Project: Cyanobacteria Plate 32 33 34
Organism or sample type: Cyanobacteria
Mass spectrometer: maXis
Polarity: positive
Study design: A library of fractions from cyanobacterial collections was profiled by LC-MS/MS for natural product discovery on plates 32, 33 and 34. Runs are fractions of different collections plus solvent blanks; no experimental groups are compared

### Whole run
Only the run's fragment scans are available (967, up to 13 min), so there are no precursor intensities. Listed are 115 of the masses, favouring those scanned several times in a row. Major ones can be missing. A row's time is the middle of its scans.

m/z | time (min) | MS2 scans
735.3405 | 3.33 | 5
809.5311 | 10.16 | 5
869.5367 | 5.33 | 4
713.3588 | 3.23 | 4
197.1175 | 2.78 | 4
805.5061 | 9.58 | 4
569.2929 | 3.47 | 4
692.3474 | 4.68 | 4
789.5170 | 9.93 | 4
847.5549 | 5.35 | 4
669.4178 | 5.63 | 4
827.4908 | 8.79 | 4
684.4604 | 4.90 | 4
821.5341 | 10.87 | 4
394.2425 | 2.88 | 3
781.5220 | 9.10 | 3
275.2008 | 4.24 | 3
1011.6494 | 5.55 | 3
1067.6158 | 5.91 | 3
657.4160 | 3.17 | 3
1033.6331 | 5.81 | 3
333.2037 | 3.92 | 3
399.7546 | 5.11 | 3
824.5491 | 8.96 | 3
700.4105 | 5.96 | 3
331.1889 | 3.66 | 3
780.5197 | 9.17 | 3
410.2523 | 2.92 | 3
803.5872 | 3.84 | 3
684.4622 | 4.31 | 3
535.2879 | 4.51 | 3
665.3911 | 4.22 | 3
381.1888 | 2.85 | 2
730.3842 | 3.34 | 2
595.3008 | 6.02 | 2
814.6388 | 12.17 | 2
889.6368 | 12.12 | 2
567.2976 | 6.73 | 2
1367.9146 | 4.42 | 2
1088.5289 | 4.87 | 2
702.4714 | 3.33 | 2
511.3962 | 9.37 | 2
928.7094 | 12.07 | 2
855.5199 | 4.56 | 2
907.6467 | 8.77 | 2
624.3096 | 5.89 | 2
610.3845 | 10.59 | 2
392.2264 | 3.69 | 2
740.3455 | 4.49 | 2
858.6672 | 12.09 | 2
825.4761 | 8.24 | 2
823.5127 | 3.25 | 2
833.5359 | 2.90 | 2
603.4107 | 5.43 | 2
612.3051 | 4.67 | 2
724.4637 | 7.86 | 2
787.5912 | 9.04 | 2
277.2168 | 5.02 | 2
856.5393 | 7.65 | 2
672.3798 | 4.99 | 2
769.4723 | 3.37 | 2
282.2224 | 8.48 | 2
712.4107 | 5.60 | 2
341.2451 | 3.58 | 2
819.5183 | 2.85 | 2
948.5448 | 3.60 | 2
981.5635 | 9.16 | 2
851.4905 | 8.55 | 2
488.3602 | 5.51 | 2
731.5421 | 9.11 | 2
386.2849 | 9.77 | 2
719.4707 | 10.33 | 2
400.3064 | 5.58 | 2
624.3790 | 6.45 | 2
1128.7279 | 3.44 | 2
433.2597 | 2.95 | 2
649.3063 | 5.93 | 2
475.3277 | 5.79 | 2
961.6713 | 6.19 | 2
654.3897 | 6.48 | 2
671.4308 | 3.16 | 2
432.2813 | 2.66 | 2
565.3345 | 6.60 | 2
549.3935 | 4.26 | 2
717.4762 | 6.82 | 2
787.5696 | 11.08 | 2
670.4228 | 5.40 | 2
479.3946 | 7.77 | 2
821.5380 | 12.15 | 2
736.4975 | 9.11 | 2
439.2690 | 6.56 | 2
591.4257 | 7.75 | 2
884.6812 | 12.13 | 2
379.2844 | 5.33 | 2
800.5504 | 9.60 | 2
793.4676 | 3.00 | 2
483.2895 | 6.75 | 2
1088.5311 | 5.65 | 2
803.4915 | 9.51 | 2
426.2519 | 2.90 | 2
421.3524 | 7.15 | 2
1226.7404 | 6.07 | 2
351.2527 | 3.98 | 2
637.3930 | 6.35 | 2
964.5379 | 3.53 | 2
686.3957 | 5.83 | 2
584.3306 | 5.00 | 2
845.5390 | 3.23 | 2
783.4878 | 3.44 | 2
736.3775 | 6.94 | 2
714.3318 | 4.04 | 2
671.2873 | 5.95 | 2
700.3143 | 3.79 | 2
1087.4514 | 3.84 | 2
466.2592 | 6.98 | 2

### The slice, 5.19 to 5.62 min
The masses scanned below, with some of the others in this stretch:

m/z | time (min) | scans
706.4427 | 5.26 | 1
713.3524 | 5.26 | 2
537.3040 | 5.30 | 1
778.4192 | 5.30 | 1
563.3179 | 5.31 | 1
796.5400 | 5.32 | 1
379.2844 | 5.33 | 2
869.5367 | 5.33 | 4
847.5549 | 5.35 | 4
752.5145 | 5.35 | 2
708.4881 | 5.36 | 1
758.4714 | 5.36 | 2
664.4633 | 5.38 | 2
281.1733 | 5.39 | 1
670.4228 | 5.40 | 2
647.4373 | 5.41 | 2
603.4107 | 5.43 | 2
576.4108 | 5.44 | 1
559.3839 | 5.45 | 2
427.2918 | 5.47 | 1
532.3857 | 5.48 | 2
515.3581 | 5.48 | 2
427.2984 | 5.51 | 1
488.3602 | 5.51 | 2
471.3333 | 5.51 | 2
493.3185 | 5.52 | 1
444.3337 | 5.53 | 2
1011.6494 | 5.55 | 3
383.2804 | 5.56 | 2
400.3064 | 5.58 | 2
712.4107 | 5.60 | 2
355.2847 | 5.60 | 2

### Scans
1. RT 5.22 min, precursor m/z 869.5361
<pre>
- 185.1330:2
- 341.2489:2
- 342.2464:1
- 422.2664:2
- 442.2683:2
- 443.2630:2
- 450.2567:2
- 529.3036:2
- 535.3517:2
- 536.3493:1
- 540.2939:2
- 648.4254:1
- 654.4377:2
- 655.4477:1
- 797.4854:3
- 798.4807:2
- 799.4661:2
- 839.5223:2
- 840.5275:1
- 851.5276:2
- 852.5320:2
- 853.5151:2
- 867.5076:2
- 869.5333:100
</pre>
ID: Ion C44H74N6NaO10+, likely [M+Na]+ of C44H74N6O10; structure open. (p = 0.71). Likely class: Carboxylic acids and derivatives. Another ion of the same compound would help confirm this.
Peaks:
- 185.1330: C14H17+
- 342.2464: C14H33N5NaO3+
- 799.4661: C40H66N5NaO10+•
- 839.5223: C43H72N6NaO9+ (CH2O lost)
- 840.5275: C43H73N6NaO9+•
- 851.5276: C44H72N6NaO9+ (H2O lost)
- 852.5320: C44H73N6NaO9+•
- 853.5151: C44H72N5NaO10+•
- 869.5333: precursor

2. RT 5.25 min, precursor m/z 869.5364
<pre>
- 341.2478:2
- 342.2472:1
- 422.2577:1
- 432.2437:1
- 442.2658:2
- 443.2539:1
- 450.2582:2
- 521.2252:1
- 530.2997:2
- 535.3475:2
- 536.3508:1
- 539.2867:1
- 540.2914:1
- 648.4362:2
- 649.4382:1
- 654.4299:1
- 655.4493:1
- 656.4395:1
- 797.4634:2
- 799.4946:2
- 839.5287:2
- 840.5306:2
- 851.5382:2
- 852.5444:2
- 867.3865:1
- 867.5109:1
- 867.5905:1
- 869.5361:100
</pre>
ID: Ion C44H74N6NaO10+, likely [M+Na]+ of C44H74N6O10; structure open. Another ion of the same compound would help confirm this. (p = 0.74).
Peaks:
- 341.2478: C23H33O2+
- 342.2472: C14H33N5NaO3+
- 797.4634: C41H66N4NaO10+ (C3H8N2 lost)
- 839.5287: C43H72N6NaO9+ (CH2O lost)
- 840.5306: C43H73N6NaO9+•
- 869.5361: precursor

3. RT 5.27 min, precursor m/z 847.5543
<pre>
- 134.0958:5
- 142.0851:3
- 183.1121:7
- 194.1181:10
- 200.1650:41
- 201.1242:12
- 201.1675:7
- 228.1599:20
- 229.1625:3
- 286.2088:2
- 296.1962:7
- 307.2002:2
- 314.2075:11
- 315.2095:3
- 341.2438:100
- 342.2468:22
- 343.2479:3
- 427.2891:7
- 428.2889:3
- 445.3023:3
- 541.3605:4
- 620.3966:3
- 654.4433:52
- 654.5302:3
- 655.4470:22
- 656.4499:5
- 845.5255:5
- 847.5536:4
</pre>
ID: Elutes with scan 1, and the two masses fit one molecule, C44H74N6O10, as [M+Na]+ there and [M+H]+ here. That would make the ion C44H75N6O10+.
Peaks:
- 134.0958: C9H12N+
- 183.1121: C9H15N2O2+
- 194.1181: C11H16NO2+
- 200.1650: C11H22NO2+
- 201.1242: C9H17N2O3+
- 228.1599: C12H22NO3+
- 296.1962: C15H26N3O3+
- 314.2075: C15H28N3O4+
- 847.5536: precursor

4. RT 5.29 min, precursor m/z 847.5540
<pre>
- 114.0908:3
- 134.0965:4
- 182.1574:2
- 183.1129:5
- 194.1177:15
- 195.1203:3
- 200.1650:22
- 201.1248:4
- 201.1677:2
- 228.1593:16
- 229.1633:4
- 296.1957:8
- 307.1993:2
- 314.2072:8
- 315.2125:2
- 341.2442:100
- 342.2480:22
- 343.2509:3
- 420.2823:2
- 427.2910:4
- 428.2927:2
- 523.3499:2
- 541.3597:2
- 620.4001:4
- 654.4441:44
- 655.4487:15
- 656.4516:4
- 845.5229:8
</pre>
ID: Elutes with scan 1, and the two masses fit one molecule, C44H74N6O10, as [M+Na]+ there and [M+H]+ here. That would make the ion C44H75N6O10+.
Peaks:
- 183.1129: C9H15N2O2+
- 194.1177: C11H16NO2+
- 200.1650: C11H22NO2+
- 228.1593: C12H22NO3+
- 296.1957: C15H26N3O3+
- 314.2072: C15H28N3O4+

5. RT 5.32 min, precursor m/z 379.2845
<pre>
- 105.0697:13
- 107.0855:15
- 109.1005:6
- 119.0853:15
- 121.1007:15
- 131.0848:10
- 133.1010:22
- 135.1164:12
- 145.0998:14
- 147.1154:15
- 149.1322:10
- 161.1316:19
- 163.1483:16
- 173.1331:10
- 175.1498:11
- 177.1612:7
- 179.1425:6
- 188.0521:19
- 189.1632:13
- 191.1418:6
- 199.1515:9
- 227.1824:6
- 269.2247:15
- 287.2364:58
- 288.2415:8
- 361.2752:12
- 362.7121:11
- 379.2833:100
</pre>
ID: Probably MG 20:4, C23H38O4, as [M+H]+. (p = 0.84).
Peaks:
- 105.0697: C8H9+
- 107.0855: C8H11+
- 109.1005: C8H13+
- 119.0853: C9H11+
- 121.1007: C9H13+
- 131.0848: C10H11+
- 133.1010: C10H13+
- 135.1164: C10H15+
- 149.1322: C11H17+
- 161.1316: C12H17+
- 163.1483: C12H19+
- 173.1331: C13H17+
- 179.1425: C12H19O+
- 189.1632: C14H21+ (C9H18O4 lost)
- 191.1418: C13H19O+ (C10H20O3 lost)
- 269.2247: C20H29+
- 287.2364: C20H31O+ (C3H8O3 lost)
- 361.2752: C23H37O3+ (H2O lost)
- 379.2833: precursor

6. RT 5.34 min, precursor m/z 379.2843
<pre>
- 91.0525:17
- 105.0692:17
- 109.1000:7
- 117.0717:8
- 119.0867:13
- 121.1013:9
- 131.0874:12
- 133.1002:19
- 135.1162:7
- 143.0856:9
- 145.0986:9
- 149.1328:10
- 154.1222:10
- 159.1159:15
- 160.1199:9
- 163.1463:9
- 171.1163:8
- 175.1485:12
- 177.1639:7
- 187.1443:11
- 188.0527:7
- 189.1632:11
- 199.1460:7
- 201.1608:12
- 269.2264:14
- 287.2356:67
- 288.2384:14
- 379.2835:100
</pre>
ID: Tentatively the lipid MG 20:4 (C23H38O4, [M+H]+). (p = 0.57).
Peaks:
- 105.0692: C8H9+
- 109.1000: C8H13+
- 121.1013: C9H13+
- 133.1002: C10H13+
- 135.1162: C10H15+
- 143.0856: C11H11+
- 149.1328: C11H17+
- 159.1159: C12H15+
- 171.1163: C13H15+
- 175.1485: C13H19+
- 177.1639: C13H21+
- 189.1632: C14H21+ (C9H18O4 lost)
- 269.2264: C20H29+
- 287.2356: C20H31O+ (C3H8O3 lost)
- 379.2835: precursor

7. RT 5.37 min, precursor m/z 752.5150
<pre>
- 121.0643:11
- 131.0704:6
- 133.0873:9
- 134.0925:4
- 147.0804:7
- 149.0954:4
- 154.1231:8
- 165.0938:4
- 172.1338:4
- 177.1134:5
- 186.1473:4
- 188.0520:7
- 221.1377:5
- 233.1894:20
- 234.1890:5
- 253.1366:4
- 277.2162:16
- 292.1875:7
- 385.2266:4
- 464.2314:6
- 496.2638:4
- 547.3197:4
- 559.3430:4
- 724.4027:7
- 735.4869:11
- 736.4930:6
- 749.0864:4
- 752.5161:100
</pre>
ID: Best ion formula, uncertain: C38H74NO13+. (p = 0.82).
Peaks:
- 121.0643: C8H9O+
- 131.0704: C6H11O3+
- 147.0804: C10H11O+
- 149.0954: C10H13O+
- 154.1231: C9H16NO+
- 172.1338: C9H18NO2+
- 221.1377: C10H21O5+
- 233.1894: C16H25O+
- 277.2162: C18H29O2+
- 385.2266: C23H31NO4+•
- 464.2314: C17H38NO13+
- 735.4869: C38H71O13+ (NH3 lost)
- 752.5161: precursor

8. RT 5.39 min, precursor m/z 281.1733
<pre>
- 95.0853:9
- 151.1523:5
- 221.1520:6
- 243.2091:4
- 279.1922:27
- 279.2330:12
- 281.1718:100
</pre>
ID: Neutral losses: C2H4O2 to 221.1520. Fragments with one fitting formula: 95.0853 C7H11+.

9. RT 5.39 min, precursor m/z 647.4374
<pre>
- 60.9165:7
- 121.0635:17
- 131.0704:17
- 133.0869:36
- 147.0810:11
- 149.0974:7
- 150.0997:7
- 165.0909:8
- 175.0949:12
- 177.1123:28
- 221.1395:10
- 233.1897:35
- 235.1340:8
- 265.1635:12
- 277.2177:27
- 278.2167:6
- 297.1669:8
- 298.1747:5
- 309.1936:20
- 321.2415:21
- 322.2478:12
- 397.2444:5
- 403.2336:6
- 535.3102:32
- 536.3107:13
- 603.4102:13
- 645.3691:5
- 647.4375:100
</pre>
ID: [M+H]+ of C34H62O11; a weak lead is Oxtoxynol-10, CC(C)(C)CC(C)(C)c1ccc(OCCOCCOCCOCCOCCOCCOCCOCCOCCOCCO)cc1 or something close to it. (p = 0.52).
Peaks:
- 131.0704: C6H11O3+
- 133.0869: C6H13O3+
- 147.0810: C10H11O+
- 165.0909: C10H13O2+
- 177.1123: C8H17O4+
- 221.1395: C10H21O5+
- 233.1897: C16H25O+
- 235.1340: C14H19O3+
- 265.1635: C12H25O6+
- 277.2177: C18H29O2+
- 321.2415: C20H33O3+
- 322.2478: C20H34O3+•
- 397.2444: C18H37O9+
- 403.2336: C20H35O8+
- 535.3102: C26H47O11+ (C8H16 lost)
- 603.4102: C32H59O10+ (C2H4O lost)
- 647.4375: precursor
Candidates for C34H62O11 [M+H]+, with the chance of each:
- Oxtoxynol-10, CC(C)(C)CC(C)(C)c1ccc(OCCOCCOCCOCCOCCOCCOCCOCCOCCOCCO)cc1 36%
- CCCCCC(C)(C)c1ccc(OCCOCCOCCOCCOCCOCCOCCOCCOCCOCCO)cc1 6%
- CCCCCCCCc1ccc(OCCOCCOCCOCCOCCOCCOCCOCCOCCOCCO)cc1 3%
- other 55%

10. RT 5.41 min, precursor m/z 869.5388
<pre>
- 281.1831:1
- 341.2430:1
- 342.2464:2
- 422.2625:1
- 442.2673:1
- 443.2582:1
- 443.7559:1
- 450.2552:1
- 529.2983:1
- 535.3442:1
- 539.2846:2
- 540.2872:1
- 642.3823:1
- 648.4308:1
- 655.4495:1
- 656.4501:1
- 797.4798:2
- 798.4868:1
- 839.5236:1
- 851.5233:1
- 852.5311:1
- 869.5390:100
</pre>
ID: Ion C44H74N6NaO10+, likely [M+Na]+ of C44H74N6O10; structure open. (p = 0.74). Likely class: Carboxylic acids and derivatives. Another ion of the same compound would help confirm this.
Peaks:
- 342.2464: C14H33N5NaO3+
- 839.5236: C43H72N6NaO9+ (CH2O lost)
- 851.5233: C44H72N6NaO9+ (H2O lost)
- 852.5311: C44H73N6NaO9+•
- 869.5390: precursor

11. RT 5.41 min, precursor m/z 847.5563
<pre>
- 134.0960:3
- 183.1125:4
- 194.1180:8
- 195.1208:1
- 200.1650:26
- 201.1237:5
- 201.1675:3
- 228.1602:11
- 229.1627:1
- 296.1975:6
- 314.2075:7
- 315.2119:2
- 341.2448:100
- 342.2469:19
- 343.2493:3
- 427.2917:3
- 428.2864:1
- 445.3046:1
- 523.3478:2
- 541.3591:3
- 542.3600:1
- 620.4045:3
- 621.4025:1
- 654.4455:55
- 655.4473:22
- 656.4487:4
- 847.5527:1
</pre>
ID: Comes out with scan 1, and the two masses fit one molecule, C44H74N6O10, as [M+Na]+ there and [M+H]+ here. The ion is then C44H75N6O10+.
Peaks:
- 194.1180: C11H16NO2+
- 200.1650: C11H22NO2+
- 201.1237: C9H17N2O3+
- 228.1602: C12H22NO3+
- 296.1975: C15H26N3O3+
- 314.2075: C15H28N3O4+
- 847.5527: precursor

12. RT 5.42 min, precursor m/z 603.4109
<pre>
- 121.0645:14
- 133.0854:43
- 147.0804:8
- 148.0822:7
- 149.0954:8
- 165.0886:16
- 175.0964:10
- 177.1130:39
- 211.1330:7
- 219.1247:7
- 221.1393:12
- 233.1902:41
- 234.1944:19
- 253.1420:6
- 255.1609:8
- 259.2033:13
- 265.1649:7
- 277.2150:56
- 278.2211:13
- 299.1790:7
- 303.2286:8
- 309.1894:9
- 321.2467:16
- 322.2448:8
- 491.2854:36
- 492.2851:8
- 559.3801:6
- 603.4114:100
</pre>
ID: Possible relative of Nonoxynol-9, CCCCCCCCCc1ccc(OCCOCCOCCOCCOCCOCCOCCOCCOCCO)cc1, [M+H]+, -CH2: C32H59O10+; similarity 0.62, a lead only.

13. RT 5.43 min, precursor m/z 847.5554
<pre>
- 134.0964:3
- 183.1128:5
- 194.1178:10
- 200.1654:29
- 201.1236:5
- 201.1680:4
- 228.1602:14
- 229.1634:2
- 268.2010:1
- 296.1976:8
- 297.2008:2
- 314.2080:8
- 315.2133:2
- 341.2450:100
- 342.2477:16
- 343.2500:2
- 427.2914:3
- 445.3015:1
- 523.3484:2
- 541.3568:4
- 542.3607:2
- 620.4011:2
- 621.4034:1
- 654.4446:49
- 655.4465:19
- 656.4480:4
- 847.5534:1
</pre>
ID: This mass peaks at the same time as that of scan 1, and the two masses fit one molecule, C44H74N6O10, as [M+Na]+ there and [M+H]+ here. That would make the ion C44H75N6O10+.
Peaks:
- 183.1128: C9H15N2O2+
- 194.1178: C11H16NO2+
- 200.1654: C11H22NO2+
- 201.1236: C9H17N2O3+
- 228.1602: C12H22NO3+
- 296.1976: C15H26N3O3+
- 314.2080: C15H28N3O4+
- 847.5534: precursor

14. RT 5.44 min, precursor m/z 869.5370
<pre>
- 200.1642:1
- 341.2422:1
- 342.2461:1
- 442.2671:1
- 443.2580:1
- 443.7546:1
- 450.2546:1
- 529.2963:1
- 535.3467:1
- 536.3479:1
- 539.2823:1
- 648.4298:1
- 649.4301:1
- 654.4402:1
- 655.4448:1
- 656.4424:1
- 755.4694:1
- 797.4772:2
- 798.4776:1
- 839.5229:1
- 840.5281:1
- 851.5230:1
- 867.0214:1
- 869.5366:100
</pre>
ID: Ion C44H74N6NaO10+, likely [M+Na]+ of C44H74N6O10; structure open. (p = 0.73). Likely class: Carboxylic acids and derivatives. Another ion of the same compound would help confirm this.
Peaks:
- 200.1642: C11H22NO2+
- 342.2461: C14H33N5NaO3+
- 839.5229: C43H72N6NaO9+ (CH2O lost)
- 840.5281: C43H73N6NaO9+•
- 851.5230: C44H72N6NaO9+ (H2O lost)
- 869.5366: precursor

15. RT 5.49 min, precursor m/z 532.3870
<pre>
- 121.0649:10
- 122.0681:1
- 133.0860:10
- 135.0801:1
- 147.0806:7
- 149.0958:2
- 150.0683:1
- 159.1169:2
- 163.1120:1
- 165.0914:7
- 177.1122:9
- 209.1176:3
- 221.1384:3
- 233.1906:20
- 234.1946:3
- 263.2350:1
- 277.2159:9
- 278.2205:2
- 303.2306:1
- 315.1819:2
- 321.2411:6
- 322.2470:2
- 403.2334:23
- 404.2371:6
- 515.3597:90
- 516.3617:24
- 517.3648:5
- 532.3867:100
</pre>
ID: Likely CC(C)(C)CC(C)(C)c1ccc(OCCOCCOCCOCCOCCOCCOCCO)cc1 (C28H50O8, [M+NH4]+). (p = 0.76).
Peaks:
- 121.0649: C8H9O+
- 147.0806: C10H11O+
- 165.0914: C10H13O2+
- 233.1906: C16H25O+ (piece *CCOc1ccc(C(C)(C)CC(C)(C)C)cc1)
- 277.2159: C18H29O2+ (piece *CCOCCOc1ccc(C(C)(C)CC(C)(C)C)cc1)
- 403.2334: C20H35O8+ (piece *c1ccc(OCCOCCOCCOCCOCCOCCOCCO)cc1)
- 515.3597: C28H51O8+ (NH3 lost)
- 532.3867: precursor
Candidates for C28H50O8 [M+NH4]+, with the chance of each:
- CC(C)(C)CC(C)(C)c1ccc(OCCOCCOCCOCCOCCOCCOCCO)cc1 76%
- CCCCCC(C)(C)c1ccc(OCCOCCOCCOCCOCCOCCOCCO)cc1 4%
- other 20%

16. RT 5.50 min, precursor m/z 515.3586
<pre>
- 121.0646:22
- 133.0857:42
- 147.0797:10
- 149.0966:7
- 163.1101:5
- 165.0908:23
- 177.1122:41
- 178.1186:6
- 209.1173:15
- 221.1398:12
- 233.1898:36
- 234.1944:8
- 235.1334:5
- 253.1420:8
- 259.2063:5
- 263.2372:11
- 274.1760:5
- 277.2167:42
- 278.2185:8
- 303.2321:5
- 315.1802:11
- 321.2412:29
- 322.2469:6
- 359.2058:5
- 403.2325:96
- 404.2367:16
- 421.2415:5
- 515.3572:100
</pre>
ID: Appears at about the same time as scan 15, and the two masses fit one molecule, C28H50O8, as [M+NH4]+ there and [M+H]+ here. [M+H]+ of C28H50O8; best candidate, uncertain: CC(C)(C)CC(C)(C)c1ccc(OCCOCCOCCOCCOCCOCCOCCO)cc1. (p = 0.63). Likely class: Benzene and substituted derivatives.
Peaks:
- 121.0646: C8H9O+
- 147.0797: C10H11O+
- 149.0966: C10H13O+
- 165.0908: C10H13O2+
- 209.1173: C12H17O3+
- 233.1898: C16H25O+
- 235.1334: C14H19O3+
- 253.1420: C14H21O4+
- 259.2063: C18H27O+
- 263.2372: C18H31O+
- 277.2167: C18H29O2+
- 315.1802: C16H27O6+
- 321.2412: C20H33O3+ (C8H18O5 lost)
- 359.2058: C18H31O7+ (C10H20O lost)
- 403.2325: C20H35O8+ (C8H16 lost)
- 515.3572: precursor
Candidates for C28H50O8 [M+H]+, with the chance of each:
- CC(C)(C)CC(C)(C)c1ccc(OCCOCCOCCOCCOCCOCCOCCO)cc1 63%
- other 37%

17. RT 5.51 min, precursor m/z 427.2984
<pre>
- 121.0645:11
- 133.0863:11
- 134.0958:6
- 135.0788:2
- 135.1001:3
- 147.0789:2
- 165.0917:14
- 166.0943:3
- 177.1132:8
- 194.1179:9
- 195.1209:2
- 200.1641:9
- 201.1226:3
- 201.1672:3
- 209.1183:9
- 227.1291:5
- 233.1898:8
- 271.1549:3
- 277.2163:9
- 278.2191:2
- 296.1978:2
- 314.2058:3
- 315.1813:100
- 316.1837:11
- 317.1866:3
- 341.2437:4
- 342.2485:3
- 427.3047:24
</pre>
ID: Fragments with one fitting formula: 134.0958 C9H12N+, 133.0863 C6H13O3+.

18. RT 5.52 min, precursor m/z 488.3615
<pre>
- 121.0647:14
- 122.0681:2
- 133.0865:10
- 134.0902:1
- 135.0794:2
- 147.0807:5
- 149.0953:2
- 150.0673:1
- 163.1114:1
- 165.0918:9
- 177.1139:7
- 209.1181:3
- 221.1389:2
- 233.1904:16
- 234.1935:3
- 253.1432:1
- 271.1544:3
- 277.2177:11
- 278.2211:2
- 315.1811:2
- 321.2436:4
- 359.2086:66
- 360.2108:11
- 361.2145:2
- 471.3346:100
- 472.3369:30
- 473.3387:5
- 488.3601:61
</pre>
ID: Likely CC(C)(C)CC(C)(C)c1ccc(OCCOCCOCCOCCOCCOCCO)cc1 (C26H46O7, [M+NH4]+). (p = 0.76).
Peaks:
- 121.0647: C8H9O+
- 147.0807: C10H11O+
- 165.0918: C10H13O2+
- 233.1904: C16H25O+ (piece *CCOc1ccc(C(C)(C)CC(C)(C)C)cc1)
- 359.2086: C18H31O7+ (piece *c1ccc(OCCOCCOCCOCCOCCOCCO)cc1)
- 471.3346: C26H47O7+ (NH3 lost)
- 488.3601: precursor
Candidates for C26H46O7 [M+NH4]+, with the chance of each:
- CC(C)(C)CC(C)(C)c1ccc(OCCOCCOCCOCCOCCOCCO)cc1 76%
- other 24%

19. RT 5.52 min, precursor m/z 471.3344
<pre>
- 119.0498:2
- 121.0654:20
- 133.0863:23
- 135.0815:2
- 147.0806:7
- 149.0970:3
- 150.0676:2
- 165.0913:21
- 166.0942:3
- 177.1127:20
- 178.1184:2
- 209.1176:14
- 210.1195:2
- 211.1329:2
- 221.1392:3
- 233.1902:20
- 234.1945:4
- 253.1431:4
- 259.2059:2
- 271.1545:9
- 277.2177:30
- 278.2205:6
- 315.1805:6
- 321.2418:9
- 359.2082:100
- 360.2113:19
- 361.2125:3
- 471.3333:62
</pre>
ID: Elutes with scan 18, and the two masses fit one molecule, C26H46O7, as [M+NH4]+ there and [M+H]+ here. [M+H]+ of C26H46O7; best candidate, uncertain: CC(C)(C)CC(C)(C)c1ccc(OCCOCCOCCOCCOCCOCCO)cc1. (p = 0.60). Likely class: Benzene and substituted derivatives.
Peaks:
- 121.0654: C8H9O+
- 147.0806: C10H11O+
- 165.0913: C10H13O2+
- 209.1176: C12H17O3+
- 233.1902: C16H25O+
- 271.1545: C14H23O5+
- 277.2177: C18H29O2+ (C8H18O5 lost)
- 315.1805: C16H27O6+ (C10H20O lost)
- 321.2418: C20H33O3+ (C6H14O4 lost)
- 359.2082: C18H31O7+ (C8H16 lost)
- 471.3333: precursor
Candidates for C26H46O7 [M+H]+, with the chance of each:
- CC(C)(C)CC(C)(C)c1ccc(OCCOCCOCCOCCOCCOCCO)cc1 60%
- other 40%

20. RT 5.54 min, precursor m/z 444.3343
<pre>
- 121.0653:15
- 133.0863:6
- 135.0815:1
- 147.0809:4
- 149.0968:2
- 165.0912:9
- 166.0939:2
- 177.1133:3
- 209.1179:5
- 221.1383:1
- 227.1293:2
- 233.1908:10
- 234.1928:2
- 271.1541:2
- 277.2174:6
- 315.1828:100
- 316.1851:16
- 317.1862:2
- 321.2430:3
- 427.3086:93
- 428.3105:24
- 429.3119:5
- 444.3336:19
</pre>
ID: Best ion formula, uncertain: C24H46NO6+. A better scan would help confirm this.

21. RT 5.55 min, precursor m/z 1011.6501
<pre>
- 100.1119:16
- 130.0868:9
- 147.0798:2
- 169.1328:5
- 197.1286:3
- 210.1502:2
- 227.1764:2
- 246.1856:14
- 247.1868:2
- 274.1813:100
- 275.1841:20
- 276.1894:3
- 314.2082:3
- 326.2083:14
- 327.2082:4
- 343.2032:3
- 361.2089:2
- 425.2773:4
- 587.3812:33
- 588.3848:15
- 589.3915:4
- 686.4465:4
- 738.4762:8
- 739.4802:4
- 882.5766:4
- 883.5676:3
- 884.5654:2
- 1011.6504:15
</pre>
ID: Fragments with one fitting formula: 130.0868 C6H12NO2+, 100.1119 C6H14N+.

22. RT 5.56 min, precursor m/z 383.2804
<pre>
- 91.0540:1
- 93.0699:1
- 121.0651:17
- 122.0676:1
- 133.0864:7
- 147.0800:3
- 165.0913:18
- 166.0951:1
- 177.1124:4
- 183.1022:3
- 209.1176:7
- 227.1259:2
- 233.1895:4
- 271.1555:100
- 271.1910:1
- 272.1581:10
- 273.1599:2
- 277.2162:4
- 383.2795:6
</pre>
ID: [M+H]+ of C22H38O5; best candidate, uncertain: Triton X-45(n=4), CC(C)(C)CC(C)(C)c1ccc(OCCOCCOCCOCCO)cc1. (p = 0.70). Likely class: Benzene and substituted derivatives.
Peaks:
- 121.0651: C8H9O+
- 165.0913: C10H13O2+
- 209.1176: C12H17O3+ (C10H22O2 lost)
- 233.1895: C16H25O+ (C6H14O4 lost)
- 271.1555: C14H23O5+ (C8H16 lost)
- 383.2795: precursor
Candidates for C22H38O5 [M+H]+, with the chance of each:
- Triton X-45(n=4), CC(C)(C)CC(C)(C)c1ccc(OCCOCCOCCOCCO)cc1 70%
- CCCCCC(C)(C)c1ccc(OCCOCCOCCOCCO)cc1 4%
- other 26%

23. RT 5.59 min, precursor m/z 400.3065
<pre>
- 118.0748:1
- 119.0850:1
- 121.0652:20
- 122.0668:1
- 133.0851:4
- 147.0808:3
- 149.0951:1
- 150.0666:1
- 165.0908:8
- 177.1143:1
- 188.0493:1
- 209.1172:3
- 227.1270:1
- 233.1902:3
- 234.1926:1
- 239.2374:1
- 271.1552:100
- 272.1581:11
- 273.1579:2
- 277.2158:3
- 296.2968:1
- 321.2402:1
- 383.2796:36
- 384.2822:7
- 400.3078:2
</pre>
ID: Comes out with scan 22, and together they fit one molecule, C22H38O5, as [M+H]+ there and [M+NH4]+ here. [M+NH4]+ of C22H38O5; best candidate, uncertain: Triton X-45(n=4), CC(C)(C)CC(C)(C)c1ccc(OCCOCCOCCOCCO)cc1. (p = 0.68).
Peaks:
- 121.0652: C8H9O+
- 165.0908: C10H13O2+
- 271.1552: C14H23O5+ (C8H19N lost)
- 383.2796: C22H39O5+ (NH3 lost)
- 400.3078: precursor
Candidates for C22H38O5 [M+NH4]+, with the chance of each:
- Triton X-45(n=4), CC(C)(C)CC(C)(C)c1ccc(OCCOCCOCCOCCO)cc1 68%
- CCCCCC(C)(C)c1ccc(OCCOCCOCCOCCO)cc1 3%
- other 29%

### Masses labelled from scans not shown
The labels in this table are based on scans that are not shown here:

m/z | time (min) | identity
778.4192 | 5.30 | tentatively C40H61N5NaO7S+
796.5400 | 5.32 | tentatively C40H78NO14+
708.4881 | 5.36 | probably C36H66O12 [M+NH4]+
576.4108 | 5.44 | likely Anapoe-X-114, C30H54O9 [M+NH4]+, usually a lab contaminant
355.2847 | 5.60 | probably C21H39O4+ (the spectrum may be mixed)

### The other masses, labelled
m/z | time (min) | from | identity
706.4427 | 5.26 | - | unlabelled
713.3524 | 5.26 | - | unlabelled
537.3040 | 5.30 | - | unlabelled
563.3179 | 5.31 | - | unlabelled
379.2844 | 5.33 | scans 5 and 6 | likely MG 20:4, C23H38O4 [M+H]+
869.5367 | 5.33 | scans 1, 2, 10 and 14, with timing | probably [M+Na]+ of the molecule that gives 847.5549 (C44H74N6O10)
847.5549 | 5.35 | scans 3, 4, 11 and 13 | probably C44H74N6O10 [M+H]+
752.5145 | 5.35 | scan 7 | tentatively C38H74NO13+
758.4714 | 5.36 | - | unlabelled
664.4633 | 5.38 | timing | probably [M+NH4]+ of the molecule that gives 647.4373 (tentatively Oxtoxynol-10 or an isomer), usually a lab contaminant
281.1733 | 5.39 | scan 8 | unlabelled
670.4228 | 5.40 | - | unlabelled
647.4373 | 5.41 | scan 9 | tentatively Oxtoxynol-10 or an isomer, C34H62O11 [M+H]+, usually a lab contaminant
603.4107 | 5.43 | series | likely an ethoxylated polymer, one of a series with steps of C2H4O
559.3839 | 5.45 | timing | probably [M+H]+ of the molecule that gives 576.4108 (likely Anapoe-X-114), usually a lab contaminant
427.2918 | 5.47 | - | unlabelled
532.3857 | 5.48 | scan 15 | likely CC(C)(C)CC(C)(C)c1ccc(OCCOCCOCCOCCOCCOCCOCCO)cc1, C28H50O8 [M+NH4]+, usually a lab contaminant
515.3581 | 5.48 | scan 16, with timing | probably [M+H]+ of the molecule that gives 532.3857 (C28H50O8), usually a lab contaminant
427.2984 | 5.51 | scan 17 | unlabelled
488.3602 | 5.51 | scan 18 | likely CC(C)(C)CC(C)(C)c1ccc(OCCOCCOCCOCCOCCOCCO)cc1, C26H46O7 [M+NH4]+, usually a lab contaminant
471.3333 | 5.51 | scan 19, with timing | probably [M+H]+ of the molecule that gives 488.3602 (C26H46O7), usually a lab contaminant
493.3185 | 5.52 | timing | probably [M+Na]+ of the molecule that gives 488.3602 (C26H46O7), usually a lab contaminant
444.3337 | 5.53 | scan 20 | tentatively C24H46NO6+, in a PEG-type series, so probably a contaminant
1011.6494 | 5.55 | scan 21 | unlabelled
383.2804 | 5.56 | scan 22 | tentatively Triton X-45(n=4), C22H38O5 [M+H]+, usually a lab contaminant
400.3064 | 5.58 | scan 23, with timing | probably [M+NH4]+ of the molecule that gives 383.2804 (tentatively Triton X-45(n=4)), usually a lab contaminant
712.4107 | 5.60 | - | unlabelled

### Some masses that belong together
- At 5.35 min, 2 masses probably come from one molecule, C44H74N6O10: 847.5549 [M+H]+ and 869.5367 [M+Na]+.
- At 5.41 min, 2 masses probably come from one molecule, tentatively Oxtoxynol-10 or an isomer (C34H62O11), usually a lab contaminant: 647.4373 [M+H]+ and 664.4633 [M+NH4]+.
- At 5.44 min, 2 masses probably come from one molecule, likely Anapoe-X-114 (C30H54O9), usually a lab contaminant: 576.4108 [M+NH4]+ and 559.3839 [M+H]+.
- At 5.48 min, 2 masses probably come from one molecule, likely CC(C)(C)CC(C)(C)c1ccc(OCCOCCOCCOCCOCCOCCOCCO)cc1 (C28H50O8), usually a lab contaminant: 532.3857 [M+NH4]+ and 515.3581 [M+H]+.
- At 5.51 min, 3 masses probably come from one molecule, likely CC(C)(C)CC(C)(C)c1ccc(OCCOCCOCCOCCOCCOCCO)cc1 (C26H46O7), usually a lab contaminant: 488.3602 [M+NH4]+, 471.3333 [M+H]+ and 493.3185 [M+Na]+.
- At 5.56 min, 2 masses probably come from one molecule, tentatively Triton X-45(n=4) (C22H38O5), usually a lab contaminant: 383.2804 [M+H]+ and 400.3064 [M+NH4]+.